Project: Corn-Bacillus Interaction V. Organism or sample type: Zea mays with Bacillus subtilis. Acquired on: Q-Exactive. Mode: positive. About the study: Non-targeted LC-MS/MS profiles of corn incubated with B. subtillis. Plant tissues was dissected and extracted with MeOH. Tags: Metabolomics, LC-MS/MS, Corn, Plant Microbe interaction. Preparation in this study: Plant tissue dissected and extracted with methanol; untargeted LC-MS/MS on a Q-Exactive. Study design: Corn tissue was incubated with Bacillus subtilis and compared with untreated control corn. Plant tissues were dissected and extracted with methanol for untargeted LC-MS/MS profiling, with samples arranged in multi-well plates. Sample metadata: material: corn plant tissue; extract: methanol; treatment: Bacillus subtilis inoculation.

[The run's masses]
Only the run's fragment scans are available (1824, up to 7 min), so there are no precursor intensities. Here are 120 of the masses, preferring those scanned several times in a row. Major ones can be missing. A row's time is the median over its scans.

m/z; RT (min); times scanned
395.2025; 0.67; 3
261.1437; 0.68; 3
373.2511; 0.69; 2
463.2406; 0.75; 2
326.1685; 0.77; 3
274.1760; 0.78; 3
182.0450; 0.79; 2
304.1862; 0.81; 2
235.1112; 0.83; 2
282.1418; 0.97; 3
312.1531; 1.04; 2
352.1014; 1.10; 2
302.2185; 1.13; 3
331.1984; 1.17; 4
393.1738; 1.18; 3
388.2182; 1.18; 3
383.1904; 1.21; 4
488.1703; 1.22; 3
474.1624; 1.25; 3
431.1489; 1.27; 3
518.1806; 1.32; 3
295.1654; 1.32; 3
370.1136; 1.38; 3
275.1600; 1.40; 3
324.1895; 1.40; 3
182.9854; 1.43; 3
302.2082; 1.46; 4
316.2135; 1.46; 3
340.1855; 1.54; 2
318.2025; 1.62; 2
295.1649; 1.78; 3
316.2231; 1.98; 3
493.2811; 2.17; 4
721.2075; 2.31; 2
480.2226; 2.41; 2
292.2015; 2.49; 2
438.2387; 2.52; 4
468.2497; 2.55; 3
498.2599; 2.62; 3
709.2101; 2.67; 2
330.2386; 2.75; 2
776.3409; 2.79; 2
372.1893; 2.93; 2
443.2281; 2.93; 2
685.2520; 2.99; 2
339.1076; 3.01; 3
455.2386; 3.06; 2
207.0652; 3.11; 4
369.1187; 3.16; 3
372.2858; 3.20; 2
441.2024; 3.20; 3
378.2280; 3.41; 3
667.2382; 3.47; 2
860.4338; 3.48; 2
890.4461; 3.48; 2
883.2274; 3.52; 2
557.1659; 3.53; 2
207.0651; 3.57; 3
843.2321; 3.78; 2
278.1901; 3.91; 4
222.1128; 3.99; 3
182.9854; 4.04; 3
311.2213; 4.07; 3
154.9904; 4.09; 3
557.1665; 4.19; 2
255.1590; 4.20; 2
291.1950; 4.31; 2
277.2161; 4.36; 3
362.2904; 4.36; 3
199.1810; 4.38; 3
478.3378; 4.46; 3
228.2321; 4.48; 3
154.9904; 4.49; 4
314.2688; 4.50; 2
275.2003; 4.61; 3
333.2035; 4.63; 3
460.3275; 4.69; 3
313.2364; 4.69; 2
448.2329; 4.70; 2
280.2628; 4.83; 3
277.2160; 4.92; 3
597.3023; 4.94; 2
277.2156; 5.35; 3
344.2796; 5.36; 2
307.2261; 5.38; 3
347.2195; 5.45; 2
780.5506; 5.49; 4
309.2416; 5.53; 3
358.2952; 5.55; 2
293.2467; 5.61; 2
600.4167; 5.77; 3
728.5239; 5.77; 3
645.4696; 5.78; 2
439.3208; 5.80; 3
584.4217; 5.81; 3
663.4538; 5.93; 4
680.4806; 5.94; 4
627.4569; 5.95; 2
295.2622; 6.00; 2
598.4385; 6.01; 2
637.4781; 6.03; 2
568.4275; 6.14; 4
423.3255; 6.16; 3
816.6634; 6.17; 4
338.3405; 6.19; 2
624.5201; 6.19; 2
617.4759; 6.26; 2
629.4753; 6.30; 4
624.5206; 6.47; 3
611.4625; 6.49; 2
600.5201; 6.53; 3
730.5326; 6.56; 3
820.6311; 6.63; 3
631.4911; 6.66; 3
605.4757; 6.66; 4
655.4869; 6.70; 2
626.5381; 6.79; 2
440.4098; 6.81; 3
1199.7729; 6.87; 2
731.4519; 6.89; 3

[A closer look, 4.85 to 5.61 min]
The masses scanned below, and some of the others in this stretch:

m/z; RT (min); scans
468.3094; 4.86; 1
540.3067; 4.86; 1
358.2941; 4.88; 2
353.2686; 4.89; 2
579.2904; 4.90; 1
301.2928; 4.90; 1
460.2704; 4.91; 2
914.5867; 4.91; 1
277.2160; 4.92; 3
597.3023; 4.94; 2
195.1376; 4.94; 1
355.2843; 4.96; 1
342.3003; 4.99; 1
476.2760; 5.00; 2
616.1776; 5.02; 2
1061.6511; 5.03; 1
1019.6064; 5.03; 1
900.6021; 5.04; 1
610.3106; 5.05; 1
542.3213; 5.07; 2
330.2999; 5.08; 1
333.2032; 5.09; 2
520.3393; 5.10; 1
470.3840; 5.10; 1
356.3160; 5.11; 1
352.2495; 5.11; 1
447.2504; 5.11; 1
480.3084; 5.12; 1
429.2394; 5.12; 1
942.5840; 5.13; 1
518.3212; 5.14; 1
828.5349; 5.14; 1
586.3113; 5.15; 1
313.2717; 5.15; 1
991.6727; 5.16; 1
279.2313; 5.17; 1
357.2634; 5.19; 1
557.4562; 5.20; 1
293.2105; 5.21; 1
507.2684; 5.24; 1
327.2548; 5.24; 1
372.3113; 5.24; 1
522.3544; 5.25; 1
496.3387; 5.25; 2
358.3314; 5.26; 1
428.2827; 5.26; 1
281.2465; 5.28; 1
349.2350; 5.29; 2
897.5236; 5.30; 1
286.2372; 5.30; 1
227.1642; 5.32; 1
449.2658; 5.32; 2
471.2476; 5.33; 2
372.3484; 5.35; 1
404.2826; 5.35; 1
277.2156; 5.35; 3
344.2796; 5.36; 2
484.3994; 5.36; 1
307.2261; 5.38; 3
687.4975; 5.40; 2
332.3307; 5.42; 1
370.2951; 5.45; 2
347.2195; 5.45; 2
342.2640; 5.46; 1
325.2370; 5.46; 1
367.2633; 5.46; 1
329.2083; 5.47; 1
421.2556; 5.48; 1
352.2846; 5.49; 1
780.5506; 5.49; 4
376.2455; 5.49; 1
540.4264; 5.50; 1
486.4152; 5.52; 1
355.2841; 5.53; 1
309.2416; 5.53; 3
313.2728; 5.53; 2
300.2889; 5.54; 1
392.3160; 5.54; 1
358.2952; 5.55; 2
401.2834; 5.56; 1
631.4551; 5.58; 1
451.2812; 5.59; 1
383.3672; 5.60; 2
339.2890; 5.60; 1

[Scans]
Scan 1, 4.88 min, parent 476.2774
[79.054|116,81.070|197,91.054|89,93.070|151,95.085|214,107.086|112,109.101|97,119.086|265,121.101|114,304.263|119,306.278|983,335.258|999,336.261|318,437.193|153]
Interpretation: lysophosphatidylethanolamine; LPE 18:3; C23H42NO7P; [M+H]+.
Assigned peaks: m/z 79.054 C6H7+; m/z 81.070 C6H9+; m/z 91.054 C7H7+; m/z 93.070 C7H9+; m/z 95.085 C7H11+; m/z 107.086 C8H11+; m/z 109.101 C8H13+; m/z 119.086 C9H11+; m/z 121.101 C9H13+; m/z 304.263 C20H34NO+; m/z 306.278 C20H36NO+; m/z 335.258 C21H35O3+

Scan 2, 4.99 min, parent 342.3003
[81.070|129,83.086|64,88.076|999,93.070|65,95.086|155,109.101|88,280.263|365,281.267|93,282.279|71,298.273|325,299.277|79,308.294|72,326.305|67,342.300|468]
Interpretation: Composition C20H40NO3+; not identified further.
Assigned peaks: m/z 81.070 C6H9+; m/z 83.086 C6H11+; m/z 88.076 C4H10NO+; m/z 93.070 C7H9+; m/z 95.086 C7H11+; m/z 109.101 C8H13+; m/z 280.263 C18H34NO+ loss of C2H6O2; m/z 282.279 C18H36NO+ loss of C2H4O2; m/z 298.273 C18H36NO2+ loss of C2H4O; m/z 342.300 C20H40NO3+ precursor

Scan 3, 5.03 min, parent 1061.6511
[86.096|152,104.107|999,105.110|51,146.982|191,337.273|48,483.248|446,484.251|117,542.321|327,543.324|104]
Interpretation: Composition C52H100N2NaO14P2+; not identified further. Class: Glycerophospholipids.
Assigned peaks: m/z 86.096 C5H12N+; m/z 104.107 C5H14NO+; m/z 146.982 C2H5NaO4P+

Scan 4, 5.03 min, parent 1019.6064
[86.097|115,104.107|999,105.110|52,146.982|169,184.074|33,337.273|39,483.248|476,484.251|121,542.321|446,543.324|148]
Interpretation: By mass alone: 104.107 C5H14NO+, 86.097 C5H12N+. No confident formula. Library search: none.

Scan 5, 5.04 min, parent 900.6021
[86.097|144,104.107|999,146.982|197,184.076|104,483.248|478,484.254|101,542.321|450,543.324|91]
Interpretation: By mass alone: 104.107 C5H14NO+, 86.097 C5H12N+. No confident formula. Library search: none.

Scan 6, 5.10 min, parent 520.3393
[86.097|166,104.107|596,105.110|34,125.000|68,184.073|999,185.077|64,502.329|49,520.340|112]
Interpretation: lysophosphatidylcholine; LPC 18:2; C26H50NO7P; [M+H]+.
Assigned peaks: m/z 86.097 C5H12N+; m/z 104.107 C5H14NO+; m/z 125.000 C2H6O4P+; m/z 184.073 C5H15NO4P+; m/z 502.329 C26H49NO6P+ loss of H2O; m/z 520.340 C26H51NO7P+ precursor

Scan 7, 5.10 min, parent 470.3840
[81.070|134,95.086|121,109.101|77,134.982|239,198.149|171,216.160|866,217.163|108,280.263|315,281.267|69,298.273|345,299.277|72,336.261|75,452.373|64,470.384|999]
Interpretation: Ion formula probably C27H52NO5+.
Assigned peaks: m/z 81.070 C6H9+; m/z 95.086 C7H11+; m/z 109.101 C8H13+; m/z 198.149 C11H20NO2+; m/z 216.160 C11H22NO3+; m/z 280.263 C18H34NO+; m/z 298.273 C18H36NO2+; m/z 452.373 C27H50NO4+ loss of H2O; m/z 470.384 C27H52NO5+ precursor

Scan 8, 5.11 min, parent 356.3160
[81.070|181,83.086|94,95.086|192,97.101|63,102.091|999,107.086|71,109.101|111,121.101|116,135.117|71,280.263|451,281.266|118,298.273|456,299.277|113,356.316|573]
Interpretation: Ion formula probably C21H42NO3+.
Assigned peaks: m/z 81.070 C6H9+; m/z 83.086 C6H11+; m/z 95.086 C7H11+; m/z 97.101 C7H13+; m/z 102.091 C5H12NO+; m/z 107.086 C8H11+; m/z 109.101 C8H13+; m/z 121.101 C9H13+; m/z 135.117 C10H15+; m/z 280.263 C18H34NO+ loss of C3H8O2; m/z 298.273 C18H36NO2+ loss of C3H6O; m/z 356.316 C21H42NO3+ precursor

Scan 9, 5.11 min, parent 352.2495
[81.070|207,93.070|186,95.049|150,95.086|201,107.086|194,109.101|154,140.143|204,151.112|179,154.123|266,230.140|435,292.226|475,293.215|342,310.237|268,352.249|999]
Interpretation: Composition C20H34NO4+; not identified further.
Assigned peaks: m/z 81.070 C6H9+; m/z 93.070 C7H9+; m/z 95.049 C6H7O+; m/z 95.086 C7H11+; m/z 107.086 C8H11+; m/z 109.101 C8H13+; m/z 140.143 C9H18N+; m/z 151.112 C10H15O+; m/z 154.123 C9H16NO+; m/z 230.140 C11H20NO4+; m/z 292.226 C18H30NO2+ loss of C2H4O2; m/z 310.237 C18H32NO3+ loss of C2H2O; m/z 352.249 C20H34NO4+ precursor

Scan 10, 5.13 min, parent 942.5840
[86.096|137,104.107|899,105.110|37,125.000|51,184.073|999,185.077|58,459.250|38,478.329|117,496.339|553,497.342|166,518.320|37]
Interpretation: Ion formula probably C46H90NO14P2+. Another ion of the same compound would help confirm this.
Assigned peaks: m/z 86.096 C5H12N+; m/z 104.107 C5H14NO+; m/z 125.000 C2H6O4P+; m/z 184.073 C5H15NO4P+

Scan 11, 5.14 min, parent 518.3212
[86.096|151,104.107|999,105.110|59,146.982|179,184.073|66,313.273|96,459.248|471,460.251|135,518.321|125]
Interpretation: Lipid LPC 16:0 (C24H50NO7P, [M+Na]+), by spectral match.
Assigned peaks: m/z 86.096 C5H12N+; m/z 104.107 C5H14NO+; m/z 146.982 C2H5NaO4P+; m/z 313.273 C19H37O3+; m/z 459.248 C21H41NaO7P+ loss of C3H9N; m/z 518.321 C24H50NNaO7P+ precursor

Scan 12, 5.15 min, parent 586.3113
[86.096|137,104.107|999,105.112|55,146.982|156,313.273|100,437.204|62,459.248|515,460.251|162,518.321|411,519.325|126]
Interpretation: By mass alone: 104.107 C5H14NO+, 86.096 C5H12N+. No confident formula. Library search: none.

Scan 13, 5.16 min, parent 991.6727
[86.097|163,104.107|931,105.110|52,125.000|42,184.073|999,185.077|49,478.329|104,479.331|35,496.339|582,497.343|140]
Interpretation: Elutes with scan 11, and together they fit one molecule, C24H50NO7P, as [M+Na]+ there and [2M+H]+ here. That would make the ion C48H101N2O14P2+.
Assigned peaks: m/z 86.097 C5H12N+; m/z 104.107 C5H14NO+; m/z 125.000 C2H6O4P+; m/z 184.073 C5H15NO4P+

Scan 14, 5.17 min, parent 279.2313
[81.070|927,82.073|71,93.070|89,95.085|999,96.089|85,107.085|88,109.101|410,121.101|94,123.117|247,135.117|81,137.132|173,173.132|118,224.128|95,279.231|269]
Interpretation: [M+H]+ of FA 18:3, C18H30O2; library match, given at the level the spectrum supports.
Assigned peaks: m/z 81.070 C6H9+; m/z 93.070 C7H9+; m/z 95.085 C7H11+; m/z 107.085 C8H11+; m/z 109.101 C8H13+; m/z 121.101 C9H13+; m/z 123.117 C9H15+; m/z 135.117 C10H15+; m/z 137.132 C10H17+; m/z 279.231 C18H31O2+ precursor

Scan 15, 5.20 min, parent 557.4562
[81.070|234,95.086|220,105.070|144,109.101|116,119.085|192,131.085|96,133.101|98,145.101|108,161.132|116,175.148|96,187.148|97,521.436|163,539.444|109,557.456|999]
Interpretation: Elutes with scan 14, and the two masses fit one molecule, C18H30O2, as [M+H]+ there and [2M+H]+ here. So this ion is probably C36H61O4+.
Assigned peaks: m/z 81.070 C6H9+; m/z 95.086 C7H11+; m/z 105.070 C8H9+; m/z 109.101 C8H13+; m/z 119.085 C9H11+; m/z 131.085 C10H11+; m/z 133.101 C10H13+; m/z 145.101 C11H13+; m/z 161.132 C12H17+; m/z 175.148 C13H19+; m/z 187.148 C14H19+; m/z 521.436 C36H57O2+ loss of 2 H2O; m/z 539.444 C36H59O3+ loss of H2O; m/z 557.456 C36H61O4+ precursor

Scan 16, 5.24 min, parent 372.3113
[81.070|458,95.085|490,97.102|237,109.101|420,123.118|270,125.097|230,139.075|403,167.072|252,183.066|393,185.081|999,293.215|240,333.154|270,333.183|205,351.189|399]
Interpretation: Composition C21H42NO4+; not identified further.
Assigned peaks: m/z 81.070 C6H9+; m/z 95.085 C7H11+; m/z 97.102 C7H13+; m/z 109.101 C8H13+; m/z 125.097 C8H13O+; m/z 139.075 C8H11O2+; m/z 185.081 C9H13O4+

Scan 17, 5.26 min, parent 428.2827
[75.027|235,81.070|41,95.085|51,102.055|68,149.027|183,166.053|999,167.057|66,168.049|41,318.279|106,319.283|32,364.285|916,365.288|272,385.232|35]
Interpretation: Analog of FA 18:2 amide of methionine; mass difference +15.9949, +O. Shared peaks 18, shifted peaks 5. That gives C23H41NO4S ([M+H]+). The link is tentative.
Assigned peaks: m/z 81.070 C6H9+; m/z 95.085 C7H11+; m/z 102.055 C4H8NO2+; m/z 149.027 C5H9O3S+; m/z 166.053 C5H12NO3S+; m/z 168.049 C8H10NOS+; m/z 318.279 C21H36NO+; m/z 364.285 C22H38NO3+ loss of CH4OS

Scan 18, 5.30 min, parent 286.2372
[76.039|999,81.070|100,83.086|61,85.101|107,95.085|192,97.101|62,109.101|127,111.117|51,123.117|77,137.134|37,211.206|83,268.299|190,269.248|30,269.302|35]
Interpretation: Formula C16H31NO3, ion [M+H]+. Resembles Gly-C14:0 (CCCCCCCCCCCCCC(=O)NCC(=O)O) but not peak for peak; possibly an isomer. Chain, branch and double-bond positions are not determined.
Assigned peaks: m/z 76.039 C2H6NO2+; m/z 81.070 C6H9+; m/z 85.101 C6H13+; m/z 95.085 C7H11+; m/z 97.101 C7H13+; m/z 109.101 C8H13+; m/z 123.117 C9H15+; m/z 211.206 C14H27O+ loss of C2H5NO2

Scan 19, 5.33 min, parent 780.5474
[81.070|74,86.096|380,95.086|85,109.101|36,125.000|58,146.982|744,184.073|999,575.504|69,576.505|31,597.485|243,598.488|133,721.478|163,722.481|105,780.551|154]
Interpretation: Composition C42H80NNaO8P+; not identified further. Class: Glycerophospholipids.
Assigned peaks: m/z 81.070 C6H9+; m/z 86.096 C5H12N+; m/z 95.086 C7H11+; m/z 146.982 C2H5NaO4P+; m/z 721.478 C39H71NaO8P+ loss of C3H9N; m/z 722.481 C39H72NaO8P+•; m/z 780.551 C42H80NNaO8P+ precursor

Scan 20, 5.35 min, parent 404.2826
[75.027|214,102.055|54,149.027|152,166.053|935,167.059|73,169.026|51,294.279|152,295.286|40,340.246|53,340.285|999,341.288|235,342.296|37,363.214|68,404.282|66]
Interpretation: Ion C21H42NO4S+, likely [M+H]+ of C21H41NO4S; structure open. Class: Carboxylic acids and derivatives.
Assigned peaks: m/z 75.027 C3H7S+; m/z 102.055 C4H8NO2+; m/z 149.027 C5H9O3S+; m/z 166.053 C5H12NO3S+; m/z 294.279 C19H36NO+; m/z 340.246 C19H34NO4+; m/z 340.285 C20H38NO3+ loss of CH4OS; m/z 404.282 C21H42NO4S+ precursor
Ranked candidates for C21H41NO4S [M+H]+: 2-(hexadecanoylamino)-4-methylsulfinylbutanoic acid, CCCCCCCCCCCCCCCC(=O)NC(CCS(C)=O)C(=O)O (in silico): 0.14; other: 0.86

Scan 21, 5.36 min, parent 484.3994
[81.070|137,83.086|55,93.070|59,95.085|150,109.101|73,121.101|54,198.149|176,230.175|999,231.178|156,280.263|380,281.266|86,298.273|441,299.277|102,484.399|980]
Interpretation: Ion formula probably C28H54NO5+.
Assigned peaks: m/z 81.070 C6H9+; m/z 83.086 C6H11+; m/z 93.070 C7H9+; m/z 95.085 C7H11+; m/z 109.101 C8H13+; m/z 121.101 C9H13+; m/z 198.149 C11H20NO2+; m/z 230.175 C12H24NO3+; m/z 280.263 C18H34NO+; m/z 298.273 C18H36NO2+; m/z 484.399 C28H54NO5+ precursor

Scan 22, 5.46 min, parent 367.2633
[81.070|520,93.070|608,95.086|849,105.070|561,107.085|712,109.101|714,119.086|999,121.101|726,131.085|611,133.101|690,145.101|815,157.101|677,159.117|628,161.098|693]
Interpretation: Composition C25H35O2+; not identified further. Class: Prenol lipids.
Assigned peaks: m/z 81.070 C6H9+; m/z 93.070 C7H9+; m/z 95.086 C7H11+; m/z 105.070 C8H9+; m/z 107.085 C8H11+; m/z 109.101 C8H13+; m/z 119.086 C9H11+; m/z 121.101 C9H13+; m/z 131.085 C10H11+; m/z 133.101 C10H13+; m/z 145.101 C11H13+; m/z 157.101 C12H13+; m/z 159.117 C12H15+
Ranked candidates: CC(C=O)=CC=CC=C(C)C=CC=C(C)C=CC1C(C)=CC(O)CC1(C)C as [M+H]+: 0.19; CC(C=O)=CC=CC=C(C)C=CC=C(C)C=CC1(O)C(C)(C)CCCC1(C)O as [M+H-H2O]+: 0.08; other: 0.73

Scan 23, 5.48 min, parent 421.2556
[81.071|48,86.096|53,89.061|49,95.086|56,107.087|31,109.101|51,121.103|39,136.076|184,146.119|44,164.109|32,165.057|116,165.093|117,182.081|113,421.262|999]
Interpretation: By mass alone: 109.101 C8H13+, 107.087 C8H11+, 95.086 C7H11+, 89.061 C4H9O2+, 86.096 C5H12N+, 81.071 C6H9+. No confident formula. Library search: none.

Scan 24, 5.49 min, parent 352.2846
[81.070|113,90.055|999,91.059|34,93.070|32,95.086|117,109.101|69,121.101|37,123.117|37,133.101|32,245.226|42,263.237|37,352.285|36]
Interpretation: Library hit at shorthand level: FA 18:2 amide of alanine | C21H37NO3 | [M+H]+.
Assigned peaks: m/z 81.070 C6H9+; m/z 90.055 C3H8NO2+; m/z 93.070 C7H9+; m/z 95.086 C7H11+; m/z 109.101 C8H13+; m/z 121.101 C9H13+; m/z 123.117 C9H15+; m/z 133.101 C10H13+; m/z 245.226 C18H29+; m/z 263.237 C18H31O+ loss of C3H7NO2; m/z 352.285 C21H38NO3+ precursor

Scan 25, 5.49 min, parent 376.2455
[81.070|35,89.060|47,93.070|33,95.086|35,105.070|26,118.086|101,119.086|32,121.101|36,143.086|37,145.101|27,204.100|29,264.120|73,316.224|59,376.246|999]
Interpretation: Ion C20H35NNaO4+, likely [M+Na]+ of C20H35NO4; structure open. Another ion of the same compound would help confirm this.
Assigned peaks: m/z 81.070 C6H9+; m/z 93.070 C7H9+; m/z 95.086 C7H11+; m/z 105.070 C8H9+; m/z 118.086 C5H12NO2+; m/z 119.086 C9H11+; m/z 121.101 C9H13+; m/z 143.086 C11H11+; m/z 145.101 C11H13+; m/z 204.100 C10H15NNaO2+; m/z 264.120 C12H19NNaO4+; m/z 316.224 C18H31NNaO2+ loss of C2H4O2; m/z 376.246 C20H35NNaO4+ precursor

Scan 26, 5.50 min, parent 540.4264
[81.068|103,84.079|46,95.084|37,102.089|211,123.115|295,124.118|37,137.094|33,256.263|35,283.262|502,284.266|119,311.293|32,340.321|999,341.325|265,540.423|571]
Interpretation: Ion C31H58NO6+, likely [M+H]+ of C31H57NO6; structure open. Class: Fatty Acyls.
Assigned peaks: m/z 283.262 C18H35O2+; m/z 340.321 C21H42NO2+; m/z 540.423 C31H58NO6+ precursor
Ranked candidates for C31H57NO6 [M+H]+: CCCCCCCCCCCCCCCC(=O)OCCN1C(C)(C)CC(OC(=O)CCC(=O)O)CC1(C)C (in silico): 0.23; other: 0.77

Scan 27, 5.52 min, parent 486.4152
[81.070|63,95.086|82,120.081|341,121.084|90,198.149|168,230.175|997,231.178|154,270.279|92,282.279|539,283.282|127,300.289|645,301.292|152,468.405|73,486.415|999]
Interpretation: A weak lead: Cer 28:1;O4, C28H55NO5, [M+H]+.
Assigned peaks: m/z 81.070 C6H9+; m/z 95.086 C7H11+; m/z 120.081 C8H10N+; m/z 198.149 C11H20NO2+; m/z 230.175 C12H24NO3+; m/z 270.279 C17H36NO+; m/z 282.279 C18H36NO+; m/z 300.289 C18H38NO2+; m/z 468.405 C28H54NO4+ loss of H2O; m/z 486.415 C28H56NO5+ precursor

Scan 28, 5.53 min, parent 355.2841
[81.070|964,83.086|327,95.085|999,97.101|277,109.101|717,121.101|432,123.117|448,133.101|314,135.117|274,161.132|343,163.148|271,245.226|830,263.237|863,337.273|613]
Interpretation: Ion C21H39O4+, likely [M+H]+ of C21H38O4; structure open.
Assigned peaks: m/z 81.070 C6H9+; m/z 83.086 C6H11+; m/z 95.085 C7H11+; m/z 97.101 C7H13+; m/z 109.101 C8H13+; m/z 121.101 C9H13+; m/z 123.117 C9H15+; m/z 133.101 C10H13+; m/z 135.117 C10H15+; m/z 161.132 C12H17+; m/z 163.148 C12H19+; m/z 245.226 C18H29+; m/z 263.237 C18H31O+ loss of C3H8O3; m/z 337.273 C21H37O3+ loss of H2O

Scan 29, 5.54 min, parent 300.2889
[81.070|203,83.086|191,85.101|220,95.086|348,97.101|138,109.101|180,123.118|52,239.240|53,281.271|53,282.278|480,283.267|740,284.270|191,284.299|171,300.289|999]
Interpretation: Composition C18H38NO2+; not identified further. Class: Organonitrogen compounds.
Assigned peaks: m/z 81.070 C6H9+; m/z 83.086 C6H11+; m/z 85.101 C6H13+; m/z 95.086 C7H11+; m/z 97.101 C7H13+; m/z 109.101 C8H13+; m/z 282.278 C18H36NO+ loss of H2O; m/z 300.289 C18H38NO2+ precursor

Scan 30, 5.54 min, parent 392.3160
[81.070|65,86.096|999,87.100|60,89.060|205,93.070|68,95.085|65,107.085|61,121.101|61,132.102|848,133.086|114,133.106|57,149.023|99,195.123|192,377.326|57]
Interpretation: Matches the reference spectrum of FA 18:3 amide of leucine: C24H41NO3, ion [M+H]+. Belongs to N-acyl amide.
Assigned peaks: m/z 81.070 C6H9+; m/z 86.096 C5H12N+; m/z 93.070 C7H9+; m/z 95.085 C7H11+; m/z 107.085 C8H11+; m/z 121.101 C9H13+; m/z 132.102 C6H14NO2+; m/z 149.023 C8H5O3+

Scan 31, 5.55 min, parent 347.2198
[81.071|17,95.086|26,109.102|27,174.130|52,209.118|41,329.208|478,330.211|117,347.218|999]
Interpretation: Ion C19H32NaO4+, likely [M+Na]+ of C19H32O4; structure open.
Assigned peaks: m/z 95.086 C7H11+; m/z 109.102 C8H13+; m/z 209.118 C12H17O3+; m/z 329.208 C19H30NaO3+ loss of H2O; m/z 347.218 C19H32NaO4+ precursor

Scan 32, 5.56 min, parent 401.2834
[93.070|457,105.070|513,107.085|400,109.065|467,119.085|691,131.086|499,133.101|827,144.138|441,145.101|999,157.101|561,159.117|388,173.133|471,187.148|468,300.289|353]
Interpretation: By mass alone: 173.133 C13H17+, 159.117 C12H15+, 157.101 C12H13+, 145.101 C11H13+, 133.101 C10H13+, 131.086 C10H11+, 119.085 C9H11+, 107.085 C8H11+, 105.070 C8H9+, 93.070 C7H9+. Candidate ion formulas, none certain: C21H41N2O3S+, score 0.18. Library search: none.

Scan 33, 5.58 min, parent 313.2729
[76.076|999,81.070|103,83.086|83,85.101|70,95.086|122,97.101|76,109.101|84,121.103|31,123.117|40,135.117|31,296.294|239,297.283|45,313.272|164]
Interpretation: Composition C19H37O3+; not identified further. This scan alone may not settle the call. Some main peaks are unassigned, so the spectrum may be mixed.

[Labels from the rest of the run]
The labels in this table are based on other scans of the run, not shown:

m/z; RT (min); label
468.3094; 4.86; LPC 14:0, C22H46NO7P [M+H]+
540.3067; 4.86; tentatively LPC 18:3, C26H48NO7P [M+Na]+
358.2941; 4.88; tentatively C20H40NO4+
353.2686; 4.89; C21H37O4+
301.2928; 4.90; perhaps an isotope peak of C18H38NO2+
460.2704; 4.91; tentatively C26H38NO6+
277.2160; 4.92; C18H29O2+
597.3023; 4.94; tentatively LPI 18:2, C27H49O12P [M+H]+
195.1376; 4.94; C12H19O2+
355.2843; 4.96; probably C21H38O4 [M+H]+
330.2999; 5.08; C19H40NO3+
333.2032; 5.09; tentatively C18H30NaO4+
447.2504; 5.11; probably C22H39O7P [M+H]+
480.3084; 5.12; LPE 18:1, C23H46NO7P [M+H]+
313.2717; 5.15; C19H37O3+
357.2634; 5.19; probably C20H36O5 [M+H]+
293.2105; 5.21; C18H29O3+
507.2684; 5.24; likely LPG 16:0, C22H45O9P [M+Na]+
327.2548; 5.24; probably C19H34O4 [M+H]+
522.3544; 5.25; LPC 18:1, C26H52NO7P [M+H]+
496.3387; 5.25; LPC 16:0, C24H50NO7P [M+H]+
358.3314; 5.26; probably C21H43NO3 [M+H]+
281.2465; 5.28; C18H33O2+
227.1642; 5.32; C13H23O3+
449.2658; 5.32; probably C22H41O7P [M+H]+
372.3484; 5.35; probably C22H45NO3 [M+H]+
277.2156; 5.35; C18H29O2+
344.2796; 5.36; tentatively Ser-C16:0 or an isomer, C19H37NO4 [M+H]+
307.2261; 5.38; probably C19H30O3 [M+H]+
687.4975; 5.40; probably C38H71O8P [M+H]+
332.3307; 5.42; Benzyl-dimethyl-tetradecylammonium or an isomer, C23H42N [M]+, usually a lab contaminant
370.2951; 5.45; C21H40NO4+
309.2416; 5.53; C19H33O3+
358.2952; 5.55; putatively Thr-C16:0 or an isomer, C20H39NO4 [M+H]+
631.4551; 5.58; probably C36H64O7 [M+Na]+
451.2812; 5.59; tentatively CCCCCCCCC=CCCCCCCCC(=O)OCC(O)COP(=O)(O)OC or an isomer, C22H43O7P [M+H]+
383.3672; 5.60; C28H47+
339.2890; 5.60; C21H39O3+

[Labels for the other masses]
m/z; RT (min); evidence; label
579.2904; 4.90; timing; probably [M+H-H2O]+ of the molecule that gives 597.3023 (tentatively LPI 18:2)
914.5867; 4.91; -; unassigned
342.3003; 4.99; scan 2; C20H40NO3+
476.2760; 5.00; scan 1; LPE 18:3, C23H42NO7P [M+H]+
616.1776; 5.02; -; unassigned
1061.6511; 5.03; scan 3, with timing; probably [2M+Na]+ of the molecule that gives 520.3393 (LPC 18:2)
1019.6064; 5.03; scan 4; unassigned
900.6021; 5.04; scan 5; unassigned
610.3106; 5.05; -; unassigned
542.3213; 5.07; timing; probably [M+Na]+ of the molecule that gives 520.3393 (LPC 18:2)
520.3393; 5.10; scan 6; LPC 18:2, C26H50NO7P [M+H]+
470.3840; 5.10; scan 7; tentatively C27H52NO5+
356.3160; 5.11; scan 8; tentatively C21H42NO3+
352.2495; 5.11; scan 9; C20H34NO4+
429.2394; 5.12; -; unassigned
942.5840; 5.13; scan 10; tentatively C46H90NO14P2+
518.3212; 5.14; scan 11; putatively LPC 16:0, C24H50NO7P [M+Na]+
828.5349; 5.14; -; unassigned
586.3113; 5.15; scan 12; unassigned
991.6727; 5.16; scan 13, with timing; probably [2M+H]+ of the molecule that gives 518.3212 (putatively LPC 16:0)
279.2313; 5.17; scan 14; putatively FA 18:3, C18H30O2 [M+H]+
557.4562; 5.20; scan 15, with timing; probably [2M+H]+ of the molecule that gives 279.2313 (putatively FA 18:3)
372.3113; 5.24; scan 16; C21H42NO4+
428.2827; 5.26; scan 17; probably C23H41NO4S [M+H]+
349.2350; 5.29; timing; probably [M+Na]+ of the molecule that gives 327.2548 (C19H34O4)
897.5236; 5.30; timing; probably [2M+H]+ of the molecule that gives 449.2658 (C22H41O7P)
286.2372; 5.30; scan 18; tentatively Gly-C14:0 or an isomer, C16H31NO3 [M+H]+
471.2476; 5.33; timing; probably [M+Na]+ of the molecule that gives 449.2658 (C22H41O7P)
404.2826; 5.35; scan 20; probably C21H41NO4S [M+H]+
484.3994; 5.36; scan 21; tentatively C28H54NO5+
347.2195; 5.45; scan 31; probably C19H32O4 [M+Na]+
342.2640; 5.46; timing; probably [M+NH4]+ of the molecule that gives 347.2195 (C19H32O4)
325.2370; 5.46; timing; probably [M+H]+ of the molecule that gives 347.2195 (C19H32O4)
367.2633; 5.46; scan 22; C25H35O2+
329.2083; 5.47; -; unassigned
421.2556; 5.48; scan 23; unassigned
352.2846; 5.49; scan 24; putatively FA 18:2 amide of alanine, C21H37NO3 [M+H]+
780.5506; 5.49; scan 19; C42H80NNaO8P+
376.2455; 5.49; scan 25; probably C20H35NO4 [M+Na]+
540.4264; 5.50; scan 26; probably C31H57NO6 [M+H]+
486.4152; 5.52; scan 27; tentatively Cer 28:1;O4, C28H55NO5 [M+H]+
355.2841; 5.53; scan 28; probably C21H38O4 [M+H]+
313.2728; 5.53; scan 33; probably C19H37O3+ (the spectrum may be mixed)
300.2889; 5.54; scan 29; C18H38NO2+
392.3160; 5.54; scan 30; putatively FA 18:3 amide of leucine, C24H41NO3 [M+H]+
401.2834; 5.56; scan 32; unassigned

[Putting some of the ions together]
- At 4.94 min, 2 masses probably come from one molecule, tentatively LPI 18:2 (C27H49O12P): 597.3023 [M+H]+ and 579.2904 [M+H-H2O]+.
- At 5.10 min, 3 masses probably come from one molecule, LPC 18:2 (C26H50NO7P): 520.3393 [M+H]+, 542.3213 [M+Na]+ and 1061.6511 [2M+Na]+.
- At 5.14 min, 2 masses probably come from one molecule, putatively LPC 16:0 (C24H50NO7P): 518.3212 [M+Na]+ and 991.6727 [2M+H]+.
- At 5.17 min, 2 masses probably come from one molecule, putatively FA 18:3 (C18H30O2): 279.2313 [M+H]+ and 557.4562 [2M+H]+.
- At 5.24 min, 2 masses probably come from one molecule, C19H34O4: 327.2548 [M+H]+ and 349.2350 [M+Na]+.
- At 5.32 min, 3 masses probably come from one molecule, C22H41O7P: 449.2658 [M+H]+, 471.2476 [M+Na]+ and 897.5236 [2M+H]+.
- At 5.45 min, 3 masses probably come from one molecule, C19H32O4: 347.2195 [M+Na]+, 325.2370 [M+H]+ and 342.2640 [M+NH4]+.